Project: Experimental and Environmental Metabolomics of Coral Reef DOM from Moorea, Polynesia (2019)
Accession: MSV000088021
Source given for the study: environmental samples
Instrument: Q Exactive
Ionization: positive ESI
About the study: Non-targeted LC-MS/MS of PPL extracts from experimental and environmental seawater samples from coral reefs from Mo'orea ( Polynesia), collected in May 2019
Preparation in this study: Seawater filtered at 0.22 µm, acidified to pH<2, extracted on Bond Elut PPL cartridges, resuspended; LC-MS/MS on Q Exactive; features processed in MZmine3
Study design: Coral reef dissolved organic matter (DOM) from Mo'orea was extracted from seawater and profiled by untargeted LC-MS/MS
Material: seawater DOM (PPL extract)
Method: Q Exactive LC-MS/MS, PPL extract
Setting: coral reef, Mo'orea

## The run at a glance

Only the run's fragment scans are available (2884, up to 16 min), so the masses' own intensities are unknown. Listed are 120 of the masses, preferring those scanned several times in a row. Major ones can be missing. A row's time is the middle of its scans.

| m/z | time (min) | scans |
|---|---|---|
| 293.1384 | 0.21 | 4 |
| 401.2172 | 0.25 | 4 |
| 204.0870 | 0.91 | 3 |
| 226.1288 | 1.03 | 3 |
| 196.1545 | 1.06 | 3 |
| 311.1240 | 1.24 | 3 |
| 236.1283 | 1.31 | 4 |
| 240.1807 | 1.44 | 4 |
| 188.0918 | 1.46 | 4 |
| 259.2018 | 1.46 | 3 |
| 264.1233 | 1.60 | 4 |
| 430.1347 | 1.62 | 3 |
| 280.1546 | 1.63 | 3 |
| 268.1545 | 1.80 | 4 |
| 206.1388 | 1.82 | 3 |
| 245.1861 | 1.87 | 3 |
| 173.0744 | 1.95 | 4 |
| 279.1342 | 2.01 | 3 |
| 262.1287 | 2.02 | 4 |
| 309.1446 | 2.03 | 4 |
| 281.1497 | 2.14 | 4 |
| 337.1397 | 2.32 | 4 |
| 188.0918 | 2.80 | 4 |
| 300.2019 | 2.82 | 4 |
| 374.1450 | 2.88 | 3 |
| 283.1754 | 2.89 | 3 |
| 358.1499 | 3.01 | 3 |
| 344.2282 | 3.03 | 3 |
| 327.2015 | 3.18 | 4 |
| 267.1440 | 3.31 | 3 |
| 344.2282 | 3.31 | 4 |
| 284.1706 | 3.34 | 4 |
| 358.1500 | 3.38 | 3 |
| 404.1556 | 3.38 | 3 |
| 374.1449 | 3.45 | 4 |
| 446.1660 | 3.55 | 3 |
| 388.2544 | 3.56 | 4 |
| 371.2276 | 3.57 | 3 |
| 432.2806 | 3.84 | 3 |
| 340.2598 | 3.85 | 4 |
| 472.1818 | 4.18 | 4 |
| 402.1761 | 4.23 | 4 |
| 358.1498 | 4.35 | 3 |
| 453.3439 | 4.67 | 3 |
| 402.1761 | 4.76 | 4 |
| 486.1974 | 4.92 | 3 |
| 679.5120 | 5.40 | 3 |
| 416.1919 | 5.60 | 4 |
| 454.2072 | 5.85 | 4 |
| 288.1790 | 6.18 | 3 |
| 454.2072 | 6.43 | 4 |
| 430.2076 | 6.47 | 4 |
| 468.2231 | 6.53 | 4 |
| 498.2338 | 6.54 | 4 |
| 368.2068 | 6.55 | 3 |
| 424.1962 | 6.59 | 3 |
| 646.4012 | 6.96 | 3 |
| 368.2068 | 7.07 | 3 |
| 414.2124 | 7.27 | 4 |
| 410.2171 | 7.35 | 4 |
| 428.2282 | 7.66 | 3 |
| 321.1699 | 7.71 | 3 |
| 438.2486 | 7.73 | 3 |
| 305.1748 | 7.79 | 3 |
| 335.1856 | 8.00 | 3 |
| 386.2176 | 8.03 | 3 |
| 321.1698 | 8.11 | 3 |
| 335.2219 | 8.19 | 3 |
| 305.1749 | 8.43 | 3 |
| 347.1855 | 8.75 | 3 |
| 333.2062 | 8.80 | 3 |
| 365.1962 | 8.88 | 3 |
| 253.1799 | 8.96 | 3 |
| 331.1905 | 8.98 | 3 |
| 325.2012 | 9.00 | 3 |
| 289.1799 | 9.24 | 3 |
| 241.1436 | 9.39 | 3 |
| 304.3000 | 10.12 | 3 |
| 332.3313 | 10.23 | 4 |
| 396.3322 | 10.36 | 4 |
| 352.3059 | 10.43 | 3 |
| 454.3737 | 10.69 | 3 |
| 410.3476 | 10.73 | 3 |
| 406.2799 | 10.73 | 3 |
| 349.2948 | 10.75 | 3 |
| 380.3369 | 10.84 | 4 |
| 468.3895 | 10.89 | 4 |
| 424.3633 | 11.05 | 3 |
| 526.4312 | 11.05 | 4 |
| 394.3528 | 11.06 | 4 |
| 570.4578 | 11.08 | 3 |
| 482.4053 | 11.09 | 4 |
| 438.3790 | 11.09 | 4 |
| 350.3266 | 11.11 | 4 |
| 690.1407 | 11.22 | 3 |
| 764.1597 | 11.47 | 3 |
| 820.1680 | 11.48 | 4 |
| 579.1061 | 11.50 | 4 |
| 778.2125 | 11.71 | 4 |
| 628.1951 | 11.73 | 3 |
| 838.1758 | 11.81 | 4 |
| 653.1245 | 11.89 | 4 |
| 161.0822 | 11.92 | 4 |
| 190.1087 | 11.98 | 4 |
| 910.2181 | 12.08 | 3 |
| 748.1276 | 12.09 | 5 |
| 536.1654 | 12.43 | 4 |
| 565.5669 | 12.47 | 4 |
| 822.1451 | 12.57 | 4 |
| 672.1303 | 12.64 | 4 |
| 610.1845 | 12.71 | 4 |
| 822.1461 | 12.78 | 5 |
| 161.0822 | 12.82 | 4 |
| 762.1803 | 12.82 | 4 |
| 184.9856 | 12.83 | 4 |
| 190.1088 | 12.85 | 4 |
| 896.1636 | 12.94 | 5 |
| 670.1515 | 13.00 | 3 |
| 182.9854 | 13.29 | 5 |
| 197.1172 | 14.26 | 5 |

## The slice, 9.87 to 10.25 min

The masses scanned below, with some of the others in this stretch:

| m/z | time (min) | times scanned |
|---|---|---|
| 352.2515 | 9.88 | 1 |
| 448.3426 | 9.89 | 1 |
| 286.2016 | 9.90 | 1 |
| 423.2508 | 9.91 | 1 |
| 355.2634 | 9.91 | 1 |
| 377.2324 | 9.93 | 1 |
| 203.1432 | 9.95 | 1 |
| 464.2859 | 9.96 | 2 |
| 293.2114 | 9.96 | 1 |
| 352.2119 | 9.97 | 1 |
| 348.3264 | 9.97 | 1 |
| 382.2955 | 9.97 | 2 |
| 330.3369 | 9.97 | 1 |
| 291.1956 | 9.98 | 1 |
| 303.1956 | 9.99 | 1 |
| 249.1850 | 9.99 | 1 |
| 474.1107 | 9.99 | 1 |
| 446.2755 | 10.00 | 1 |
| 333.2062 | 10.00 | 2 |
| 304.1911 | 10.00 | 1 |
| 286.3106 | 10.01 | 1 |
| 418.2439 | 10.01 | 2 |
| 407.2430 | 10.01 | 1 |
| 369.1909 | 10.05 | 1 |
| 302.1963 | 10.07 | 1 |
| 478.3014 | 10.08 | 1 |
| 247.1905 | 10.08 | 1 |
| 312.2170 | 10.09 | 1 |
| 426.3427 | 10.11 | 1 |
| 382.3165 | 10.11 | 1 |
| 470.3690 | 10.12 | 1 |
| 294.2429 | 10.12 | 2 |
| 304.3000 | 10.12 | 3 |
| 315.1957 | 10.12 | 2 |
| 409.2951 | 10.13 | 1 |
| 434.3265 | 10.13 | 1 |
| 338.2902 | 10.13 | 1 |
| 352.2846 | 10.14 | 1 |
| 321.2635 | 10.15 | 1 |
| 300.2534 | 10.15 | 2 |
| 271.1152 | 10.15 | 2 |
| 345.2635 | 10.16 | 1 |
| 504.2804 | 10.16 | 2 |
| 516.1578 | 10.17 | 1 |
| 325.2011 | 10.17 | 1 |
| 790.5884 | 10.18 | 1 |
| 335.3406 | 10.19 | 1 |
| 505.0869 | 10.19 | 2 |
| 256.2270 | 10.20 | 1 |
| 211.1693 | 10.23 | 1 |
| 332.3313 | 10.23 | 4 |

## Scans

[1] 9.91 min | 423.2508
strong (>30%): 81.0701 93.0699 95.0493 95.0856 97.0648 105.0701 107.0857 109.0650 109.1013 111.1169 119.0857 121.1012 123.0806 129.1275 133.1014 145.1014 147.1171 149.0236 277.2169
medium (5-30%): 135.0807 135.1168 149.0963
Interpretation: Composition C25H36NaO4+; not identified further. Another ion of the same compound would help confirm this. Confidence 0.97.
Peak assignments:
- m/z 277.2169 C18H29O2+
- m/z 149.0963 C10H13O+
- m/z 149.0236 C8H5O3+
- m/z 147.1171 C11H15+
- m/z 145.1014 C11H13+
- m/z 135.1168 C10H15+
- m/z 135.0807 C9H11O+
- m/z 133.1014 C10H13+
- m/z 129.1275 C8H17O+
- m/z 123.0806 C8H11O+
- m/z 121.1012 C9H13+
- m/z 119.0857 C9H11+
- m/z 111.1169 C8H15+
- m/z 109.1013 C8H13+
- m/z 109.0650 C7H9O+
- m/z 107.0857 C8H11+
- m/z 105.0701 C8H9+
- m/z 97.0648 C6H9O+
- m/z 95.0856 C7H11+
- m/z 95.0493 C6H7O+
- m/z 93.0699 C7H9+
- m/z 81.0701 C6H9+

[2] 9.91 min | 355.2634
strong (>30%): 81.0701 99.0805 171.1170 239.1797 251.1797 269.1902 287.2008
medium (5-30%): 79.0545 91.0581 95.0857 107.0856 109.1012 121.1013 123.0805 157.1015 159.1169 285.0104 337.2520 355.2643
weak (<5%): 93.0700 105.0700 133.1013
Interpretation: Composition C24H35O2+; not identified further. Confidence 1.00.
Peak assignments:
- m/z 355.2643 precursor
- m/z 337.2520 C24H33O+
- m/z 287.2008 C19H27O2+
- m/z 269.1902 C19H25O+
- m/z 251.1797 C19H23+
- m/z 239.1797 C18H23+
- m/z 171.1170 C13H15+
- m/z 159.1169 C12H15+
- m/z 157.1015 C12H13+
- m/z 133.1013 C10H13+
- m/z 123.0805 C8H11O+
- m/z 121.1013 C9H13+
- m/z 109.1012 C8H13+
- m/z 107.0856 C8H11+
- m/z 105.0700 C8H9+
- m/z 99.0805 C6H11O+
- m/z 95.0857 C7H11+
- m/z 93.0700 C7H9+
- m/z 81.0701 C6H9+
- m/z 79.0545 C6H7+

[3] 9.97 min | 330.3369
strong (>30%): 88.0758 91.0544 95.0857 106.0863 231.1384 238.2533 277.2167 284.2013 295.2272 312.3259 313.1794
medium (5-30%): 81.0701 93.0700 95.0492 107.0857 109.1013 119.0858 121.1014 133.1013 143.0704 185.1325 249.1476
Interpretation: Precursor loses H2O to 312.3259. Small ions: 121.1014 C9H13+, 119.0858 C9H11+, 109.1013 C8H13+, 107.0857 C8H11+, 106.0863 C4H12NO2+, 95.0857 C7H11+, 95.0492 C6H7O+, 93.0700 C7H9+, 91.0544 C7H7+, 88.0758 C4H10NO+, 81.0701 C6H9+. No confident formula. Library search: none.

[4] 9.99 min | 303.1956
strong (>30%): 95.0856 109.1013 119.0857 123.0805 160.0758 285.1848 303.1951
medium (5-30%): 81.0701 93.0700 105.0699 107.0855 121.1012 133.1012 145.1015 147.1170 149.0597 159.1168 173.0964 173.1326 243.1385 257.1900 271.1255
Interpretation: Composition C19H27O3+; not identified further. A better scan would help confirm this. Confidence 0.98.
Peak assignments:
- m/z 303.1951 precursor
- m/z 285.1848 C19H25O2+
- m/z 257.1900 C18H25O+
- m/z 243.1385 C16H19O2+
- m/z 173.1326 C13H17+
- m/z 173.0964 C12H13O+
- m/z 159.1168 C12H15+
- m/z 149.0597 C9H9O2+
- m/z 147.1170 C11H15+
- m/z 145.1015 C11H13+
- m/z 133.1012 C10H13+
- m/z 123.0805 C8H11O+
- m/z 121.1012 C9H13+
- m/z 119.0857 C9H11+
- m/z 109.1013 C8H13+
- m/z 107.0855 C8H11+
- m/z 105.0699 C8H9+
- m/z 95.0856 C7H11+
- m/z 93.0700 C7H9+
- m/z 81.0701 C6H9+
Structure candidates for C19H26O3 [M+H]+, most likely first:
- formestane, CC12CCC3C(CCC4=C(O)C(=O)CCC43C)C1CCC2=O: 0.11
- none of these: 0.89

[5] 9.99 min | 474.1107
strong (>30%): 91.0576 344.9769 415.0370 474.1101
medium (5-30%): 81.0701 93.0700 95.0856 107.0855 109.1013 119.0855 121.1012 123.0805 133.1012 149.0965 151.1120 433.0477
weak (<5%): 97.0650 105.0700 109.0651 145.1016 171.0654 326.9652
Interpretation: Precursor loses C3H9N to 415.0370. Small ions: 151.1120 C10H15O+, 149.0965 C10H13O+, 133.1012 C10H13+, 123.0805 C8H11O+, 121.1012 C9H13+, 119.0855 C9H11+, 109.1013 C8H13+, 107.0855 C8H11+, 95.0856 C7H11+, 93.0700 C7H9+, 81.0701 C6H9+. No confident formula. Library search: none.

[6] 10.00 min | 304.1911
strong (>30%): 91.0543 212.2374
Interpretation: Tentative composition C18H26NO3+. Confidence 0.90.
Peak assignments:
- m/z 91.0543 C7H7+

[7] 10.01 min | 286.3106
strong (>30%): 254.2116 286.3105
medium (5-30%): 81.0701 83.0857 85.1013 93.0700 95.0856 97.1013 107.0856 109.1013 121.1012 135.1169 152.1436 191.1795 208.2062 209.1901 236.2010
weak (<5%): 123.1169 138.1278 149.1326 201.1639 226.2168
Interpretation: Tentative composition C18H40NO+. Some main peaks are unassigned, so the spectrum may be mixed.

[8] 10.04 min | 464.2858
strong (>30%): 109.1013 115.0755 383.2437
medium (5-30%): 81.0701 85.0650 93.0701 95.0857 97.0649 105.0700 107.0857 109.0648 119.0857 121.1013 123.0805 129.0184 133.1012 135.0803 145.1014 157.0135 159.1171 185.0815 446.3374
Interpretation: Tentative composition C22H42NO9+. Confidence 0.64.
Peak assignments:
- m/z 383.2437 C21H35O6+
- m/z 185.0815 C9H13O4+
- m/z 159.1171 C12H15+
- m/z 157.0135 C6H5O5+
- m/z 145.1014 C11H13+
- m/z 135.0803 C9H11O+
- m/z 133.1012 C10H13+
- m/z 129.0184 C5H5O4+
- m/z 123.0805 C8H11O+
- m/z 121.1013 C9H13+
- m/z 119.0857 C9H11+
- m/z 115.0755 C6H11O2+
- m/z 109.1013 C8H13+
- m/z 109.0648 C7H9O+
- m/z 107.0857 C8H11+
- m/z 105.0700 C8H9+
- m/z 97.0649 C6H9O+
- m/z 95.0857 C7H11+
- m/z 93.0701 C7H9+
- m/z 85.0650 C5H9O+
- m/z 81.0701 C6H9+

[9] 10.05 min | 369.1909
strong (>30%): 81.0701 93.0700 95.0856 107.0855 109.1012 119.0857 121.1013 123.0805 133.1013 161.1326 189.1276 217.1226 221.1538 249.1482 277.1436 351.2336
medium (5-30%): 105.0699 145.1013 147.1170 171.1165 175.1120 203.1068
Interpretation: Tentative composition C19H29O7+. Another ion of the same compound would help confirm this. Confidence 0.86.
Peak assignments:
- m/z 277.1436 C16H21O4+
- m/z 249.1482 C15H21O3+
- m/z 221.1538 C14H21O2+
- m/z 217.1226 C14H17O2+
- m/z 203.1068 C13H15O2+
- m/z 189.1276 C13H17O+
- m/z 175.1120 C12H15O+
- m/z 171.1165 C13H15+
- m/z 161.1326 C12H17+
- m/z 147.1170 C11H15+
- m/z 145.1013 C11H13+
- m/z 133.1013 C10H13+
- m/z 123.0805 C8H11O+
- m/z 121.1013 C9H13+
- m/z 119.0857 C9H11+
- m/z 109.1012 C8H13+
- m/z 107.0855 C8H11+
- m/z 105.0699 C8H9+
- m/z 95.0856 C7H11+
- m/z 93.0700 C7H9+
- m/z 81.0701 C6H9+

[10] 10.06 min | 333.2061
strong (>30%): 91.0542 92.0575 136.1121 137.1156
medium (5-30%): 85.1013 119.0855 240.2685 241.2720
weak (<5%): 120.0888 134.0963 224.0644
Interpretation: Tentative composition C20H29O4+.

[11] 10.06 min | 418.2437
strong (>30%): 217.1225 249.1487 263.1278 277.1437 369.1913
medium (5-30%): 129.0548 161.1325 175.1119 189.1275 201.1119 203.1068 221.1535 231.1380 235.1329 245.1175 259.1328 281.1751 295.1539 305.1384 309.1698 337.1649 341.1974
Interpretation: Ion C20H36NO8+, likely [M+NH4]+ of C20H32O8; structure open. Some main peaks are unassigned, so the spectrum may be mixed.

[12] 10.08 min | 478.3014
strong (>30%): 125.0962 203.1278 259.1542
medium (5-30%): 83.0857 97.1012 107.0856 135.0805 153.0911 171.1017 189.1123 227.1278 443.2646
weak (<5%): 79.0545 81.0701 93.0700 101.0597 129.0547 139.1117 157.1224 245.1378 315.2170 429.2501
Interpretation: Tentative composition C23H44NO9+.
Peak assignments:
- m/z 443.2646 C23H39O8+
- m/z 429.2501 C22H37O8+
- m/z 315.2170 C17H31O5+
- m/z 259.1542 C13H23O5+
- m/z 227.1278 C12H19O4+
- m/z 203.1278 C10H19O4+
- m/z 189.1123 C9H17O4+
- m/z 171.1017 C9H15O3+
- m/z 157.1224 C9H17O2+
- m/z 153.0911 C9H13O2+
- m/z 135.0805 C9H11O+
- m/z 129.0547 C6H9O3+
- m/z 125.0962 C8H13O+
- m/z 107.0856 C8H11+
- m/z 97.1012 C7H13+
- m/z 83.0857 C6H11+
- m/z 81.0701 C6H9+

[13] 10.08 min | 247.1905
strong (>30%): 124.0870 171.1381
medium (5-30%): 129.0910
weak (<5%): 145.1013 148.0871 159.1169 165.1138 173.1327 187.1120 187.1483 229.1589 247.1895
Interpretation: Ion C13H27O4+, likely [M+H]+ of C13H26O4; structure open.

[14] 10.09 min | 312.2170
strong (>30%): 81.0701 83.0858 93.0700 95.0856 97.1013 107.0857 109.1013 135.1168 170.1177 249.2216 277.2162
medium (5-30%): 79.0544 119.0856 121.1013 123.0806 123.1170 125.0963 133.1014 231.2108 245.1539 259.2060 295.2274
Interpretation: Tentative composition C17H30NO4+. Confidence 0.64.
Peak assignments:
- m/z 245.1539 C16H21O2+
- m/z 170.1177 C9H16NO2+
- m/z 135.1168 C10H15+
- m/z 133.1014 C10H13+
- m/z 125.0963 C8H13O+
- m/z 123.1170 C9H15+
- m/z 123.0806 C8H11O+
- m/z 121.1013 C9H13+
- m/z 119.0856 C9H11+
- m/z 109.1013 C8H13+
- m/z 107.0857 C8H11+
- m/z 97.1013 C7H13+
- m/z 95.0856 C7H11+
- m/z 93.0700 C7H9+
- m/z 83.0858 C6H11+
- m/z 81.0701 C6H9+
- m/z 79.0544 C6H7+

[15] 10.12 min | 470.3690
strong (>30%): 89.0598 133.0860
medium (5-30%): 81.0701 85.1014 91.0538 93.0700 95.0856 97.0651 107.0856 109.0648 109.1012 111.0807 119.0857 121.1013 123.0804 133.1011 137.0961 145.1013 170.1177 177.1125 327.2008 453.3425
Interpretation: Tentatively CCCCCCCCCOCCOCCOCCOCCOCCOCCOCCO or a related isomer (C23H48O8, [M+NH4]+). Confidence 0.51.
Peak assignments:
- m/z 453.3425 C23H49O8+
- m/z 327.2008 C14H31O8+
- m/z 177.1125 C8H17O4+
- m/z 170.1177 C9H16NO2+
- m/z 145.1013 C11H13+
- m/z 137.0961 C9H13O+
- m/z 133.1011 C10H13+
- m/z 133.0860 C6H13O3+
- m/z 123.0804 C8H11O+
- m/z 121.1013 C9H13+
- m/z 119.0857 C9H11+
- m/z 111.0807 C7H11O+
- m/z 109.1012 C8H13+
- m/z 109.0648 C7H9O+
- m/z 107.0856 C8H11+
- m/z 97.0651 C6H9O+
- m/z 95.0856 C7H11+
- m/z 93.0700 C7H9+
- m/z 91.0538 C7H7+
- m/z 89.0598 C4H9O2+
- m/z 85.1014 C6H13+
- m/z 81.0701 C6H9+
Structure candidates for C23H48O8 [M+NH4]+, most likely first:
- CCCCCCCCCOCCOCCOCCOCCOCCOCCOCCO: 0.22
- none of these: 0.78

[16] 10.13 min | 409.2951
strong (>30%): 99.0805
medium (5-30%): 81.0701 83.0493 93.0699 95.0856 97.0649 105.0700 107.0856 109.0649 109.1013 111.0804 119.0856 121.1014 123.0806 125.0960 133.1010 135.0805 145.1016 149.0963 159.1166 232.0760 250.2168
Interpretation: Ion C24H41O5+, likely [M+H]+ of C24H40O5; structure open. Confidence 0.82.
Peak assignments:
- m/z 159.1166 C12H15+
- m/z 149.0963 C10H13O+
- m/z 145.1016 C11H13+
- m/z 135.0805 C9H11O+
- m/z 133.1010 C10H13+
- m/z 125.0960 C8H13O+
- m/z 123.0806 C8H11O+
- m/z 121.1014 C9H13+
- m/z 119.0856 C9H11+
- m/z 111.0804 C7H11O+
- m/z 109.1013 C8H13+
- m/z 109.0649 C7H9O+
- m/z 107.0856 C8H11+
- m/z 105.0700 C8H9+
- m/z 99.0805 C6H11O+
- m/z 97.0649 C6H9O+
- m/z 95.0856 C7H11+
- m/z 93.0699 C7H9+
- m/z 83.0493 C5H7O+
- m/z 81.0701 C6H9+

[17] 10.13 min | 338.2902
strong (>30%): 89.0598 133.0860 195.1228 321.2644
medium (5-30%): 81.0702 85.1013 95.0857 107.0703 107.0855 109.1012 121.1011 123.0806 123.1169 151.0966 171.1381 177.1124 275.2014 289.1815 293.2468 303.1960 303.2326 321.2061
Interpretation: Precursor loses NH3 to 321.2644. Small ions: 151.0966 C6H15O4+, 133.0860 C6H13O3+, 123.1169 C9H15+, 123.0806 C8H11O+, 121.1011 C9H13+, 109.1012 C8H13+, 107.0855 C8H11+, 107.0703 C4H11O3+, 95.0857 C7H11+, 89.0598 C4H9O2+, 85.1013 C6H13+, 81.0702 C6H9+. No confident formula. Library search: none.

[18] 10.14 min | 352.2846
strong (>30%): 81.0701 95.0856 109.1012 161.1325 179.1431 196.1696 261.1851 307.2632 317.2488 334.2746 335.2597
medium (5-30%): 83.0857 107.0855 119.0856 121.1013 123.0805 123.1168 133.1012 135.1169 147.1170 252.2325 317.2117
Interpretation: Composition C21H38NO3+; not identified further. Confidence 1.00.
Peak assignments:
- m/z 334.2746 C21H36NO2+
- m/z 317.2488 C21H33O2+
- m/z 307.2632 C20H35O2+
- m/z 252.2325 C16H30NO+
- m/z 196.1696 C12H22NO+
- m/z 179.1431 C12H19O+
- m/z 161.1325 C12H17+
- m/z 147.1170 C11H15+
- m/z 135.1169 C10H15+
- m/z 133.1012 C10H13+
- m/z 123.1168 C9H15+
- m/z 123.0805 C8H11O+
- m/z 121.1013 C9H13+
- m/z 119.0856 C9H11+
- m/z 109.1012 C8H13+
- m/z 107.0855 C8H11+
- m/z 95.0856 C7H11+
- m/z 83.0857 C6H11+
- m/z 81.0701 C6H9+

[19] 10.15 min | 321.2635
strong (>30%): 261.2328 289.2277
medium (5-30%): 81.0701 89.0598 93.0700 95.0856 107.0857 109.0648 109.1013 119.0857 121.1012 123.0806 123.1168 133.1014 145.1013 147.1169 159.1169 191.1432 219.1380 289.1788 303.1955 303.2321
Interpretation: Small ions: 121.1012 C9H13+, 119.0857 C9H11+, 109.1013 C8H13+, 109.0648 C7H9O+, 107.0857 C8H11+, 95.0856 C7H11+, 93.0700 C7H9+, 89.0598 C4H9O2+, 81.0701 C6H9+. No confident formula. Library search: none.

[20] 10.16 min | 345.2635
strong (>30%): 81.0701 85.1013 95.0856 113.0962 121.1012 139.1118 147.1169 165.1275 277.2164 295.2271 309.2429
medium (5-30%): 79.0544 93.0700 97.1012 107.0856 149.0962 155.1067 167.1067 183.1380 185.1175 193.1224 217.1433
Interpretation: Tentatively the lipid FA 18:1;O3 methyl ester (C19H36O5, [M+H]+). Confidence 0.54.
Peak assignments:
- m/z 309.2429 C19H33O3+
- m/z 295.2271 C18H31O3+
- m/z 277.2164 C18H29O2+
- m/z 217.1433 C11H21O4+
- m/z 185.1175 C10H17O3+
- m/z 183.1380 C11H19O2+
- m/z 167.1067 C10H15O2+
- m/z 165.1275 C11H17O+
- m/z 155.1067 C9H15O2+
- m/z 149.0962 C10H13O+
- m/z 147.1169 C11H15+
- m/z 139.1118 C9H15O+
- m/z 121.1012 C9H13+
- m/z 113.0962 C7H13O+
- m/z 107.0856 C8H11+
- m/z 97.1012 C7H13+
- m/z 95.0856 C7H11+
- m/z 93.0700 C7H9+
- m/z 85.1013 C6H13+
- m/z 81.0701 C6H9+
- m/z 79.0544 C6H7+

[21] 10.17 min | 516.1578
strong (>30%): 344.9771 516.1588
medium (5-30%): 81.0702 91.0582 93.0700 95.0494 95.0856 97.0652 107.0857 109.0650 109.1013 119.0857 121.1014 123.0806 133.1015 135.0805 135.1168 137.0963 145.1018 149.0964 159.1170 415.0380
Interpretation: Small ions: 159.1170 C12H15+, 149.0964 C10H13O+, 145.1018 C11H13+, 137.0963 C9H13O+, 135.1168 C10H15+, 135.0805 C9H11O+, 133.1015 C10H13+, 123.0806 C8H11O+, 121.1014 C9H13+, 119.0857 C9H11+, 109.1013 C8H13+, 109.0650 C7H9O+, 107.0857 C8H11+, 97.0652 C6H9O+, 95.0856 C7H11+, 95.0494 C6H7O+, 93.0700 C7H9+, 81.0702 C6H9+. No confident formula. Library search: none.

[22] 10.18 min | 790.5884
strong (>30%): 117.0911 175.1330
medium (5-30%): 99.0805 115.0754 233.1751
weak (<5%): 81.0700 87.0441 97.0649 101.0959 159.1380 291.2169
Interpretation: Likely CC(O)COC(C)COC(C)COC(C)COC(C)COC(C)COC(C)COC(C)COC(C)COC(C)COC(C)COC(C)COC(C)CO (C39H80O14, [M+NH4]+). Confidence 0.76. Likely class: Organooxygen compounds.
Peak assignments:
- m/z 291.2169 C15H31O5+
- m/z 233.1751 C12H25O4+
- m/z 175.1330 C9H19O3+
- m/z 117.0911 C6H13O2+
- m/z 115.0754 C6H11O2+
- m/z 101.0959 C6H13O+
- m/z 99.0805 C6H11O+
Structure candidates for C39H80O14 [M+NH4]+, most likely first:
- CC(O)COC(C)COC(C)COC(C)COC(C)COC(C)COC(C)COC(C)COC(C)COC(C)COC(C)COC(C)COC(C)CO: 0.76
- none of these: 0.24

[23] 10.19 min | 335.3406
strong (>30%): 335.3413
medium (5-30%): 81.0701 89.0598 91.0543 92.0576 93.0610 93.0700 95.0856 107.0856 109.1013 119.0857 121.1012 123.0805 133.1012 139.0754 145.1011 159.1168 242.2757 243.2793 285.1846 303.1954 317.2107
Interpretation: Small ions: 133.1012 C10H13+, 123.0805 C8H11O+, 121.1012 C9H13+, 119.0857 C9H11+, 109.1013 C8H13+, 107.0856 C8H11+, 95.0856 C7H11+, 93.0700 C7H9+, 91.0543 C7H7+, 89.0598 C4H9O2+, 81.0701 C6H9+. No confident formula. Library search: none.

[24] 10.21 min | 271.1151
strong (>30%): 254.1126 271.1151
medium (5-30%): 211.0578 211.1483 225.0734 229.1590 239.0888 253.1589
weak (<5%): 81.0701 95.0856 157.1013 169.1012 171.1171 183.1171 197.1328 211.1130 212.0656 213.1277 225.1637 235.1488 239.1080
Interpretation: Precursor loses C2H6O to 225.0734. Candidate ion formulas, none certain: C17H19OS+, score 0.58. Assuming C17H19OS+: fragments: 239.0888 C16H15S+, 225.0734 C15H13S+, 211.1483 C16H19+, 211.0578 C14H11S+. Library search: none.

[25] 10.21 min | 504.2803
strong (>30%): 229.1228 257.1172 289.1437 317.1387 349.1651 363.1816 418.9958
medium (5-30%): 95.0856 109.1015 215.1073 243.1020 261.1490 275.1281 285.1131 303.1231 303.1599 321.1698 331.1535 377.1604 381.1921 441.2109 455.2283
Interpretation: Composition C24H42NO10+; not identified further. A better scan would help confirm this. Some main peaks are unassigned, so the spectrum may be mixed.

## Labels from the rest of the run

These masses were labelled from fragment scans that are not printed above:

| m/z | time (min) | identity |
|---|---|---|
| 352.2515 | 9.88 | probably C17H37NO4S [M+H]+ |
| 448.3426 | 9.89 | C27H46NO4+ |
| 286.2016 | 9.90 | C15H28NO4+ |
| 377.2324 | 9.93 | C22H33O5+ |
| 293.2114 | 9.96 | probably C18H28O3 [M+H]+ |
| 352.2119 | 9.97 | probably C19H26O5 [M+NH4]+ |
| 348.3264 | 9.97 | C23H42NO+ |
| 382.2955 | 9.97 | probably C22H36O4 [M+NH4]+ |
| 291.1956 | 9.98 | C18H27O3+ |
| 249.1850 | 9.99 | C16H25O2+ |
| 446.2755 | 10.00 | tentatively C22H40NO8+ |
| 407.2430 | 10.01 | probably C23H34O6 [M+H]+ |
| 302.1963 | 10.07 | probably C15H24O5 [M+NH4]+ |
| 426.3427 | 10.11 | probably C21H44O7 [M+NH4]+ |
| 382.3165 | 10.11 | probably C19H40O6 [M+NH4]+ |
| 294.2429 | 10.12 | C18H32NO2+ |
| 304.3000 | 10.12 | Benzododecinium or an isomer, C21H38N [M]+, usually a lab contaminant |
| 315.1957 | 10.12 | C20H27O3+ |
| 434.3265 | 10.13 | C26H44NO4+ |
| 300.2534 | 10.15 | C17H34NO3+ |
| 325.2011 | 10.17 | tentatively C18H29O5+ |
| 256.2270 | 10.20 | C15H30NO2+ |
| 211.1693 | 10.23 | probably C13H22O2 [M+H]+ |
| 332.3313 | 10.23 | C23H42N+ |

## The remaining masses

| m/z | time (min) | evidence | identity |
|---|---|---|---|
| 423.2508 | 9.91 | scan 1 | probably C25H36NaO4+ |
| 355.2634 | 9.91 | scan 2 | C24H35O2+ |
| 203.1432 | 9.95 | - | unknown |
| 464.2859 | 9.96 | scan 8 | tentatively C22H42NO9+ |
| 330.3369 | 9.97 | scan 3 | unknown |
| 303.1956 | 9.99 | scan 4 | probably C19H27O3+ |
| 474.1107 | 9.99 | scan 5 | unknown |
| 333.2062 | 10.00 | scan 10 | tentatively C20H29O4+ |
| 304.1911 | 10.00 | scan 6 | tentatively C18H26NO3+ |
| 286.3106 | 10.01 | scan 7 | tentatively C18H40NO+ (the spectrum may be mixed) |
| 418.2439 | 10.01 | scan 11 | probably C20H32O8 [M+NH4]+ (the spectrum may be mixed) |
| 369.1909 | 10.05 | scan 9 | tentatively C19H29O7+ |
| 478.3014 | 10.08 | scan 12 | tentatively C23H44NO9+ |
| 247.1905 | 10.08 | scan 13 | probably C13H26O4 [M+H]+ |
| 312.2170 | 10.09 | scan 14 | tentatively C17H30NO4+ |
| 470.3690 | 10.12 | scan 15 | tentatively CCCCCCCCCOCCOCCOCCOCCOCCOCCOCCO or an isomer, C23H48O8 [M+NH4]+, usually a lab contaminant |
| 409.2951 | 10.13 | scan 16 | probably C24H40O5 [M+H]+ |
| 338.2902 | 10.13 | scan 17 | unknown |
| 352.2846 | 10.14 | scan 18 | C21H38NO3+ |
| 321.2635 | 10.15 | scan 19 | unknown |
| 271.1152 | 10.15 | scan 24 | unknown |
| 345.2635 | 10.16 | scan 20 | tentatively FA 18:1;O3 methyl ester, C19H36O5 [M+H]+ |
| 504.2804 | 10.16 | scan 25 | probably C24H42NO10+ (the spectrum may be mixed) |
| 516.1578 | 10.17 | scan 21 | unknown |
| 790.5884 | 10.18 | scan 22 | likely CC(O)COC(C)COC(C)COC(C)COC(C)COC(C)COC(C)COC(C)COC(C)COC(C)COC(C)COC(C)COC(C)CO, C39H80O14 [M+NH4]+, usually a lab contaminant |
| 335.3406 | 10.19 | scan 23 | unknown |
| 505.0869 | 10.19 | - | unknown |